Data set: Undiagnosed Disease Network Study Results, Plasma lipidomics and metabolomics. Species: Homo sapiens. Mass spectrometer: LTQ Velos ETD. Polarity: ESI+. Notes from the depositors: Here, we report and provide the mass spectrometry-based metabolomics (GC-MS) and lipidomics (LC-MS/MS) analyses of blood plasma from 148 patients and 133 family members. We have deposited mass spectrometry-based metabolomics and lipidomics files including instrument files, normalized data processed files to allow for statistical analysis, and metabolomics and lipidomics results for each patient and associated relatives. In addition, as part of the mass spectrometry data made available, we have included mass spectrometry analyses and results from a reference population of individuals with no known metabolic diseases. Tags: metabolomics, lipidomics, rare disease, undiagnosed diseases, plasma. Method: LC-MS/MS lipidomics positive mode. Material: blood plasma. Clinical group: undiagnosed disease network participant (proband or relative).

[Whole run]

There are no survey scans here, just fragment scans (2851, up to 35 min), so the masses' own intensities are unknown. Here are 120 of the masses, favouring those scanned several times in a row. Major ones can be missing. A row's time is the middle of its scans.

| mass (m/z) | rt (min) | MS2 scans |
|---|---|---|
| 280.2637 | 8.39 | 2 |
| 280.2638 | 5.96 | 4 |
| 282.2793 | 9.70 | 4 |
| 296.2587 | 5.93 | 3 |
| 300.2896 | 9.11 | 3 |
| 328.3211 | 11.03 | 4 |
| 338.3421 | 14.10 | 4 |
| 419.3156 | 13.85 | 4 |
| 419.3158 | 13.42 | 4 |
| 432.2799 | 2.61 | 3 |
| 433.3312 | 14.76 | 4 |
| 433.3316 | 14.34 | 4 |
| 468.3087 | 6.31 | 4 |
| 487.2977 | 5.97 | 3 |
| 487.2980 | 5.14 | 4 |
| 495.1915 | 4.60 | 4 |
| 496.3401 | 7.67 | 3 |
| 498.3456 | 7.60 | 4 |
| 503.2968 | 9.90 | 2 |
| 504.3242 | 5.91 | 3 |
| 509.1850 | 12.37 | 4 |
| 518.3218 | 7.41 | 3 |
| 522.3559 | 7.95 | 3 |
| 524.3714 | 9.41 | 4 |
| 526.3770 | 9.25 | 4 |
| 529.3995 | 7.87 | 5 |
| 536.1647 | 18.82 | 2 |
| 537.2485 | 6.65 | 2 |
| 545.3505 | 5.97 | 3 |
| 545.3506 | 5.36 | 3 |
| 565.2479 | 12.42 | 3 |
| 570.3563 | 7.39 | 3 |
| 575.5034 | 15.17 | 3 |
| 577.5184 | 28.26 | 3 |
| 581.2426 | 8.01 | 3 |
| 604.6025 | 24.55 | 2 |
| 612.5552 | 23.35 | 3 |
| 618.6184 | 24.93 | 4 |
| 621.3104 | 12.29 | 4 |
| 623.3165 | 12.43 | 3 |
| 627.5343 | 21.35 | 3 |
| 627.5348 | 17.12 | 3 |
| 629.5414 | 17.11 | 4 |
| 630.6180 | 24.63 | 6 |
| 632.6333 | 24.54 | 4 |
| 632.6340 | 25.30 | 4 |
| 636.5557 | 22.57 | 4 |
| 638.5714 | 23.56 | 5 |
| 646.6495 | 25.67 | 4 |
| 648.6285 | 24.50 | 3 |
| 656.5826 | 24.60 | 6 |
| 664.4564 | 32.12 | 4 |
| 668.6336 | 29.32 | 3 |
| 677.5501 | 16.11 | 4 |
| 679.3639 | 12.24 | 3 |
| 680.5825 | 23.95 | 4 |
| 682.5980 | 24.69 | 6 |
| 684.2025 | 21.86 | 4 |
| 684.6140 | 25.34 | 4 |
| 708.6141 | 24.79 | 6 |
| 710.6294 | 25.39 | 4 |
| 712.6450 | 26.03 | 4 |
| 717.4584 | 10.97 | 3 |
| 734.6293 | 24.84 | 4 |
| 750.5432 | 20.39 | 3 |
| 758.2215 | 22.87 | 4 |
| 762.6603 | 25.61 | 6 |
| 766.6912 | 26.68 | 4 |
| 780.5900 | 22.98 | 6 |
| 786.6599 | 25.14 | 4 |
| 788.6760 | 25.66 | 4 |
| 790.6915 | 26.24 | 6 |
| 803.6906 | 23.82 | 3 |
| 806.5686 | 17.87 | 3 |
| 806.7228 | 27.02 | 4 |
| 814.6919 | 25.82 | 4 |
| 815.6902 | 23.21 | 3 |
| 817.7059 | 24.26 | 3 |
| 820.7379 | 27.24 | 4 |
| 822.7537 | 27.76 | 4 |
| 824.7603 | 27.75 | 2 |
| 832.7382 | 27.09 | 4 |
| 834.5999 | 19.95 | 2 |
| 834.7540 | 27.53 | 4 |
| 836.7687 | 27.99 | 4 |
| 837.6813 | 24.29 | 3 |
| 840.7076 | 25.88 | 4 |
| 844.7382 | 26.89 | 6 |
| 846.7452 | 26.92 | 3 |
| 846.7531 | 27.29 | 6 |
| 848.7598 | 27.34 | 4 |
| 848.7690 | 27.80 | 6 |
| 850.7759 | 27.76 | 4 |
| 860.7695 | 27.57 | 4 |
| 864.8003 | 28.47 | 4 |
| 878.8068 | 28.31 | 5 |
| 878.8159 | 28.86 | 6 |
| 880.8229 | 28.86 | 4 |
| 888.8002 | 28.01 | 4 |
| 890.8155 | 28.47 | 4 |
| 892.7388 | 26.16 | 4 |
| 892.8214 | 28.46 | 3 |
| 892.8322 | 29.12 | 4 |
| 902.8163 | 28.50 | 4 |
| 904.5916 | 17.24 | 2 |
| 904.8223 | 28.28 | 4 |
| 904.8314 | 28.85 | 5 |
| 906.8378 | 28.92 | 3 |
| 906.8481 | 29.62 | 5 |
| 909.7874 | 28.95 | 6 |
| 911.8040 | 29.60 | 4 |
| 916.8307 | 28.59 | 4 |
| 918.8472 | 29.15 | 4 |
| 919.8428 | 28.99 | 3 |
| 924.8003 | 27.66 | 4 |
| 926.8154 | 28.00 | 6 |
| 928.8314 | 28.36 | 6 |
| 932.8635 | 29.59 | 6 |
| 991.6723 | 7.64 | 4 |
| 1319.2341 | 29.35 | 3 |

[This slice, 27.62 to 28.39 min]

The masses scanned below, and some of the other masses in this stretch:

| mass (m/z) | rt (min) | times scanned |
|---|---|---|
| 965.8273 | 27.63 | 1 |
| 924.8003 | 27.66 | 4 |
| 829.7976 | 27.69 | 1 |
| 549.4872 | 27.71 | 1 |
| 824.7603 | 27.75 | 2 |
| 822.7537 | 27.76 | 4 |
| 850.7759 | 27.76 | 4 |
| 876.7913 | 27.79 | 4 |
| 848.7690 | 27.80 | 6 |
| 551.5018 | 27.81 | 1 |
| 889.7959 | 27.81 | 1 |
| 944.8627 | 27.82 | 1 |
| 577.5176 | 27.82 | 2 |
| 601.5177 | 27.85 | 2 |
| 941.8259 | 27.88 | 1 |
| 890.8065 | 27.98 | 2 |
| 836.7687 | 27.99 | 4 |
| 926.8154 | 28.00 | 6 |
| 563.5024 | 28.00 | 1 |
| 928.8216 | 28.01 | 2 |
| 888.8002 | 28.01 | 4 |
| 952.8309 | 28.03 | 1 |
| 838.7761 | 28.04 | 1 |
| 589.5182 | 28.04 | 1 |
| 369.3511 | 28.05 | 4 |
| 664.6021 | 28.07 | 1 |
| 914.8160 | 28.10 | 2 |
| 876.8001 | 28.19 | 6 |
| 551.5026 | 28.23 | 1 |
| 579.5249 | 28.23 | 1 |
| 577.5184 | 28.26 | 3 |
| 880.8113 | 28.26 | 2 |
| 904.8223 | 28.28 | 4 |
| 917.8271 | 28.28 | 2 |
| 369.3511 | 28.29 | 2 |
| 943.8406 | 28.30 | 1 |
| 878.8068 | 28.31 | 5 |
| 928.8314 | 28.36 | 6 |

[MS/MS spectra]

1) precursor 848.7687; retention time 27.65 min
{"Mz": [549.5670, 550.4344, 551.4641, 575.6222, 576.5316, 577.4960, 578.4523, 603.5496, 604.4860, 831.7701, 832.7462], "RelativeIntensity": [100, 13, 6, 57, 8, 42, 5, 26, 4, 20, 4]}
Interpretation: Ion formula C53H102NO6+; adduct and structure open. This scan alone may not settle the call.

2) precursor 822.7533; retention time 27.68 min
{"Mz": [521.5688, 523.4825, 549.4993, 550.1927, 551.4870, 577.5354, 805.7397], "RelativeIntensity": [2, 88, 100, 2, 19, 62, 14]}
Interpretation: Tentative composition C51H100NO6+.

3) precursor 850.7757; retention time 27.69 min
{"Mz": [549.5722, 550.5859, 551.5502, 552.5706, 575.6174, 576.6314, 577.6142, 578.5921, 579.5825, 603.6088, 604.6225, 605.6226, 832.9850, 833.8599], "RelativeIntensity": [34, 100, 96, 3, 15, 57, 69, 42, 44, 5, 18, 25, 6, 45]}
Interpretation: Tentative composition C53H102NO6+. The selected precursor is its M+2 isotope peak.

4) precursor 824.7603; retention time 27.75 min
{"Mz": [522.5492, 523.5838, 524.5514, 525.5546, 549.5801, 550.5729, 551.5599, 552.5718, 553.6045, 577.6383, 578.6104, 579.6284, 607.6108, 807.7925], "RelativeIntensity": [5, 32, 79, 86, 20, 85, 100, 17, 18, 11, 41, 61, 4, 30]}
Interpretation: Tentative composition C51H100NO6+. The selected precursor is its M+2 isotope peak.

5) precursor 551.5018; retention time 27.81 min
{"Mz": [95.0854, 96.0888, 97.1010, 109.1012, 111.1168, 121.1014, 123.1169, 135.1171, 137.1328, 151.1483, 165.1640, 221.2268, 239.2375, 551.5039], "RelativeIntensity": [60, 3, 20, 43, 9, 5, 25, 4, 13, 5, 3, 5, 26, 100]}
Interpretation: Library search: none. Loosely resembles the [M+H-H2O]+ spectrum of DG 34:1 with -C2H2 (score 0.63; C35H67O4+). Ranked ion formulas (unconfirmed): C35H67O4+ 0.75. Small ions: 137.1328 C10H17+, 123.1169 C9H15+, 109.1012 C8H13+, 97.1010 C7H13+, 95.0854 C7H11+.

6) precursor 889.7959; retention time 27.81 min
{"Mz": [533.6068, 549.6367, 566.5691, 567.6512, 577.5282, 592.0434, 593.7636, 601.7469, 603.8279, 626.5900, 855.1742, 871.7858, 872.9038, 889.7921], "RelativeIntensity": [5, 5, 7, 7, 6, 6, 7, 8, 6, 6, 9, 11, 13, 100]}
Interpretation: Ion formula C55H105N2O6+; adduct and structure open. This ion alone may not settle the call.

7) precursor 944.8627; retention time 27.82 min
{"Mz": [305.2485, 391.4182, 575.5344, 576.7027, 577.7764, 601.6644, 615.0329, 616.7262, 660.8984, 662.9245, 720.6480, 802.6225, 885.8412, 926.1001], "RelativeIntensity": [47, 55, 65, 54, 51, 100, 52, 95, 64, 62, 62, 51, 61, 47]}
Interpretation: Ion formula C60H114NO6+; adduct and structure open.

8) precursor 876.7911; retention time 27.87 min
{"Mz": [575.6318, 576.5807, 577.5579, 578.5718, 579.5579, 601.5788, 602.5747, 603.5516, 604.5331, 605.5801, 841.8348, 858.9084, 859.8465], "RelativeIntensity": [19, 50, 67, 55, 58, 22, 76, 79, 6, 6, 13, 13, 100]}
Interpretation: Tentative composition C55H104NO6+. The selected precursor is its M+2 isotope peak.

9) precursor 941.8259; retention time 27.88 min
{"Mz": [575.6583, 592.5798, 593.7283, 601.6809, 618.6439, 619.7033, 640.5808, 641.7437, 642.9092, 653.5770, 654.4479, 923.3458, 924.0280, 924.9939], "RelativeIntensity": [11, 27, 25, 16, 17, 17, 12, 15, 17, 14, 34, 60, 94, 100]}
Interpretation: Tentative composition C59H109N2O6+. This ion alone may not settle the call.

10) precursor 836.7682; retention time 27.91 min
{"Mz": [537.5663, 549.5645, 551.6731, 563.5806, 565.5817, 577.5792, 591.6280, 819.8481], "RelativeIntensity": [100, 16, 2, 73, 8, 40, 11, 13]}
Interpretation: Tentative composition C52H102NO6+. This scan alone may not settle the call.

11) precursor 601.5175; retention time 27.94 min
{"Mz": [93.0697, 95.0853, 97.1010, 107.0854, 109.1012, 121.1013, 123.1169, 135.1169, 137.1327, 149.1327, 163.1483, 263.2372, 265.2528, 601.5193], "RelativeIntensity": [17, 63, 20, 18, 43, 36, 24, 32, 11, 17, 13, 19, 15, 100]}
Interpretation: Likely formula C39H70O5 ([M+H-H2O]+, ion C39H69O4+).

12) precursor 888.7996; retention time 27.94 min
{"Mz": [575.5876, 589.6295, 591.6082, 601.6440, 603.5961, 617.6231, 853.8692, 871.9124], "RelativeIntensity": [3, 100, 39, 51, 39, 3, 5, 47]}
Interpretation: Tentative composition C56H106NO6+. This scan alone may not settle the call.

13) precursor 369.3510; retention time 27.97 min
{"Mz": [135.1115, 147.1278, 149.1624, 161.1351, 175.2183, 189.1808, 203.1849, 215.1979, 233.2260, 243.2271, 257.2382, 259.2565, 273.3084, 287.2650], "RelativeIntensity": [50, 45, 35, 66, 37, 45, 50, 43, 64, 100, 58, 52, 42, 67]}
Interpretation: Tentative composition C27H45+. This scan alone may not settle the call. Much of the strong signal is not assigned to this ion.

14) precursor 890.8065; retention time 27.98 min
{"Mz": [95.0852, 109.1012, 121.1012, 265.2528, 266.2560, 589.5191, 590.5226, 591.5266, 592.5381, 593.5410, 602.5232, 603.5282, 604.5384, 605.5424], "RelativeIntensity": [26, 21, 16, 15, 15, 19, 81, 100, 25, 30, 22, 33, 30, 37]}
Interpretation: Tentative composition C56H106NO6+. The selected precursor is its M+2 isotope peak.

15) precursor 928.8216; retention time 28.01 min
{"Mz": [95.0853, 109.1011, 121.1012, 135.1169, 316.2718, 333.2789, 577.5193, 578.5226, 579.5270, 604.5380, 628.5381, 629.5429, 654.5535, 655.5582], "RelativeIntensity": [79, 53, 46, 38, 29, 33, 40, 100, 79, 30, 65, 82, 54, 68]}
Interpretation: Tentative composition C59H108NO6+. The selected precursor is its M+2 isotope peak.

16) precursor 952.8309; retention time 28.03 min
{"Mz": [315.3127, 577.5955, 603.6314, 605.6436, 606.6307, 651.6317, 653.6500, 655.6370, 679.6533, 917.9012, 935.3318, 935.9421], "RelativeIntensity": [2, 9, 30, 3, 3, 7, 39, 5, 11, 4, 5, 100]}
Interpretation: Tentative composition C61H110NO6+. This scan alone may not settle the call. Much of the strong signal is not assigned to this ion.

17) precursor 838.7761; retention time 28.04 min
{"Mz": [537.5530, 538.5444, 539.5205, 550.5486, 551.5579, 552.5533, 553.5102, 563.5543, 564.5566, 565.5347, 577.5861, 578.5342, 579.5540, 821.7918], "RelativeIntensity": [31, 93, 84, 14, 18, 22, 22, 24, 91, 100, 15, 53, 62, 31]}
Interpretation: Ion formula C52H102NO6+; adduct and structure open. The selected precursor is its M+2 isotope peak.

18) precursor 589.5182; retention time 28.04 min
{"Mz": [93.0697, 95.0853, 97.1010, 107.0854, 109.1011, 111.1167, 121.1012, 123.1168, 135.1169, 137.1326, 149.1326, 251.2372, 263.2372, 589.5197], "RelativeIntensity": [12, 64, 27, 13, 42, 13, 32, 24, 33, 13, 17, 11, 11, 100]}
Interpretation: Ion formula C38H69O4+; adduct and structure open. Likely class: Glycerolipids.

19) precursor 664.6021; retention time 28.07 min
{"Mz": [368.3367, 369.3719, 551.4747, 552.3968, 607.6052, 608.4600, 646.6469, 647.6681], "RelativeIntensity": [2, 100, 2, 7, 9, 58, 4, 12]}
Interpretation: Likely the lipid CE 18:3 (C45H74O2, [M+NH4]+). This scan alone may not settle the call.

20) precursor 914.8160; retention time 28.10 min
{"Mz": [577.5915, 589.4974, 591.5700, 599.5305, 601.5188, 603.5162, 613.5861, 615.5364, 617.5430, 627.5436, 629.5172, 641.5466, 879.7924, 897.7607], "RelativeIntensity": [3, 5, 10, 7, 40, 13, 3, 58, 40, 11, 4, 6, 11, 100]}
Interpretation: Ion formula C58H108NO6+; adduct and structure open.

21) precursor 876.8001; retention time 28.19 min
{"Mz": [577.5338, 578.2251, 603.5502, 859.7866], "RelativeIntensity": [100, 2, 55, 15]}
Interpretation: Ion formula C55H106NO6+; adduct and structure open. This scan alone may not settle the call. Much of the strong signal is not assigned to this ion.

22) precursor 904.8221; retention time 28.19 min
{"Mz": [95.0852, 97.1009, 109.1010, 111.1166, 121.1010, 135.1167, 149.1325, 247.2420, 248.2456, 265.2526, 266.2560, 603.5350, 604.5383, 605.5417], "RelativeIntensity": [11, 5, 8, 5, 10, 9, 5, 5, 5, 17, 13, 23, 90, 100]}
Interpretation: Ion formula C57H108NO6+; adduct and structure open. The selected precursor is its M+2 isotope peak.

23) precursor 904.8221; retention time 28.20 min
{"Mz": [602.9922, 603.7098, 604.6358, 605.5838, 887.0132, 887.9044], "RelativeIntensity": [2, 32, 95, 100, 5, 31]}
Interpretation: Tentative composition C57H108NO6+. The selected precursor is its M+2 isotope peak.

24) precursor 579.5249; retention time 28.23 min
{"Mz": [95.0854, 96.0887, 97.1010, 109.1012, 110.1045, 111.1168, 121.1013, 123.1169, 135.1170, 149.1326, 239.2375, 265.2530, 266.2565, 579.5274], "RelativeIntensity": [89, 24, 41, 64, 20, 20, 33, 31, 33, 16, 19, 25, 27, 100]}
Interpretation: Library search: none. Ranked ion formulas (unconfirmed): C39H67N2O+ 0.15. Small ions: 135.1170 C10H15+, 121.1013 C9H13+, 109.1012 C8H13+, 97.1010 C7H13+, 95.0854 C7H11+.

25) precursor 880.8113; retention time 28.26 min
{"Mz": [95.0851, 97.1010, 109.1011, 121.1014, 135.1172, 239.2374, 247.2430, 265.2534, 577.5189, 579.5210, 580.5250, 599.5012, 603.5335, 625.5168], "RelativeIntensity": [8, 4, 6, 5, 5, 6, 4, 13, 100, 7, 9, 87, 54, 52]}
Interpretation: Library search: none. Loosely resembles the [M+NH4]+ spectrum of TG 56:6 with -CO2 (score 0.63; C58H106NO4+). Formula: undetermined. Small ions: 121.1014 C9H13+, 109.1011 C8H13+, 95.0851 C7H11+.

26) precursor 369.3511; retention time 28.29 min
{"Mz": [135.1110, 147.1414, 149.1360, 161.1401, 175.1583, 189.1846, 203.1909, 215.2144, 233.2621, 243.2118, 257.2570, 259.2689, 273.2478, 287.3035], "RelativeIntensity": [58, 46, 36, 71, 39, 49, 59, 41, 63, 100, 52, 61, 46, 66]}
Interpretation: Tentative composition C27H45+. Much of the strong signal is not assigned to this ion.

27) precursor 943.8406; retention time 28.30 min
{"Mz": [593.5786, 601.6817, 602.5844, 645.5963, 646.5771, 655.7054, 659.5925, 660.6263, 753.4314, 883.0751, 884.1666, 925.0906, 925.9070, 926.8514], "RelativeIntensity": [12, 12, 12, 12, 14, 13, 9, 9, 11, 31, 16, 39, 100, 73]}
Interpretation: Tentative composition C59H111N2O6+. This ion alone may not settle the call. Much of the strong signal is not assigned to this ion.

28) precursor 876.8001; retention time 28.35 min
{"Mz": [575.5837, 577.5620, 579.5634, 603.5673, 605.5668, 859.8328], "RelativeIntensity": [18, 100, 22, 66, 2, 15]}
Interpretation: Tentative composition C55H106NO6+. This scan alone may not settle the call.

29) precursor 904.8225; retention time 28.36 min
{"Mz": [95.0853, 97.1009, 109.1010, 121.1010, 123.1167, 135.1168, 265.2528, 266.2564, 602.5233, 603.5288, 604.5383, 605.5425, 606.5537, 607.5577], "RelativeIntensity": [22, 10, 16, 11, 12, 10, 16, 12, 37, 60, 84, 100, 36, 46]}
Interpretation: Ion formula C57H108NO6+; adduct and structure open. The selected precursor is its M+2 isotope peak.

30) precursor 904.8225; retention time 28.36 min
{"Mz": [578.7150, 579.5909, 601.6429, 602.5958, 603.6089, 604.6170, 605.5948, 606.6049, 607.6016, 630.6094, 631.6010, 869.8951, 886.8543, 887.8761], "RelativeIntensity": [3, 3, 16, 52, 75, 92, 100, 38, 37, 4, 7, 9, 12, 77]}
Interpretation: Tentative composition C57H108NO6+. The selected precursor is its M+2 isotope peak.

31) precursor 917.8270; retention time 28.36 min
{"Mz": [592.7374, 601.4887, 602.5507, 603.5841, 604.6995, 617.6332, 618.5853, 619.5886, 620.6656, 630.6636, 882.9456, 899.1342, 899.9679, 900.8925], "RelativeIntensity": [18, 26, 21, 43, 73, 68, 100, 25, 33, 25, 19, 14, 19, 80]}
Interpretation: Tentative composition C57H109N2O6+. This ion alone may not settle the call.

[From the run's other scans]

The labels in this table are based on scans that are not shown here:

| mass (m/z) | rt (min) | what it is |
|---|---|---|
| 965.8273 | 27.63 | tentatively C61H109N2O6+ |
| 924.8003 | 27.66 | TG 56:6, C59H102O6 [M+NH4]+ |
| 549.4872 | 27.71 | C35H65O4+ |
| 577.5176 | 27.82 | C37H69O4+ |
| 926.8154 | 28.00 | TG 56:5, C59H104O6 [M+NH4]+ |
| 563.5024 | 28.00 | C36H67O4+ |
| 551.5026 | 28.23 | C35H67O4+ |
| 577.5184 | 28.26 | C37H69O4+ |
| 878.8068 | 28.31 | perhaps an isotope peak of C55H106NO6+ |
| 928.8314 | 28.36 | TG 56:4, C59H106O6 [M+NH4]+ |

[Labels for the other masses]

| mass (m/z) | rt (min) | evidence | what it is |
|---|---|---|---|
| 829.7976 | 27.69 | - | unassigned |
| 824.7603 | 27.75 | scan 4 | perhaps an isotope peak of C51H100NO6+ |
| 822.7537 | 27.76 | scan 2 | tentatively C51H100NO6+ |
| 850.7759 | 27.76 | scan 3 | perhaps an isotope peak of C53H102NO6+ |
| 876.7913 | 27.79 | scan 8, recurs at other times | perhaps an isotope peak of C55H104NO6+ (perhaps background, or a peak's tail) |
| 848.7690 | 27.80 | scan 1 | probably C53H102NO6+ |
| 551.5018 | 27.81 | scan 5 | unassigned |
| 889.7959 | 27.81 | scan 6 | probably C55H105N2O6+ |
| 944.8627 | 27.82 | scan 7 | probably C60H114NO6+ |
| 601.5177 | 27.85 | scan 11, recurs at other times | probably C39H70O5 [M+H-H2O]+ (perhaps background, or a peak's tail) |
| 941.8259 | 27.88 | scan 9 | tentatively C59H109N2O6+ |
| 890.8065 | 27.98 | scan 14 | perhaps an isotope peak of C56H106NO6+ |
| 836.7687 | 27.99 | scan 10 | tentatively C52H102NO6+ |
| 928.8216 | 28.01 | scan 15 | perhaps an isotope peak of C59H108NO6+ |
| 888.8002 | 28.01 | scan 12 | tentatively C56H106NO6+ |
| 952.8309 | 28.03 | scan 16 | tentatively C61H110NO6+ (the spectrum may be mixed) |
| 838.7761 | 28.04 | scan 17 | perhaps an isotope peak of C52H102NO6+ |
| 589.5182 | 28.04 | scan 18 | C38H69O4+ |
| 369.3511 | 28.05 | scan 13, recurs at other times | tentatively C27H45+ (the spectrum may be mixed) (perhaps background, or a peak's tail) |
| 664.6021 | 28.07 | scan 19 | likely CE 18:3, C45H74O2 [M+NH4]+ |
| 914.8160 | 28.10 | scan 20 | probably C58H108NO6+ |
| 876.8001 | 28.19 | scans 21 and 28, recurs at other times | probably C55H106NO6+ (the spectrum may be mixed) (perhaps background, or a peak's tail) |
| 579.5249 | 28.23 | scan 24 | unassigned |
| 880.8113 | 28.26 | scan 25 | unassigned |
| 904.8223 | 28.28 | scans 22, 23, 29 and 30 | perhaps an isotope peak of C57H108NO6+ |
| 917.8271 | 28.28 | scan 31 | tentatively C57H109N2O6+ |
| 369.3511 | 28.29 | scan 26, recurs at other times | tentatively C27H45+ (the spectrum may be mixed) (perhaps background, or a peak's tail) |
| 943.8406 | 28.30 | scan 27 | tentatively C59H111N2O6+ (the spectrum may be mixed) |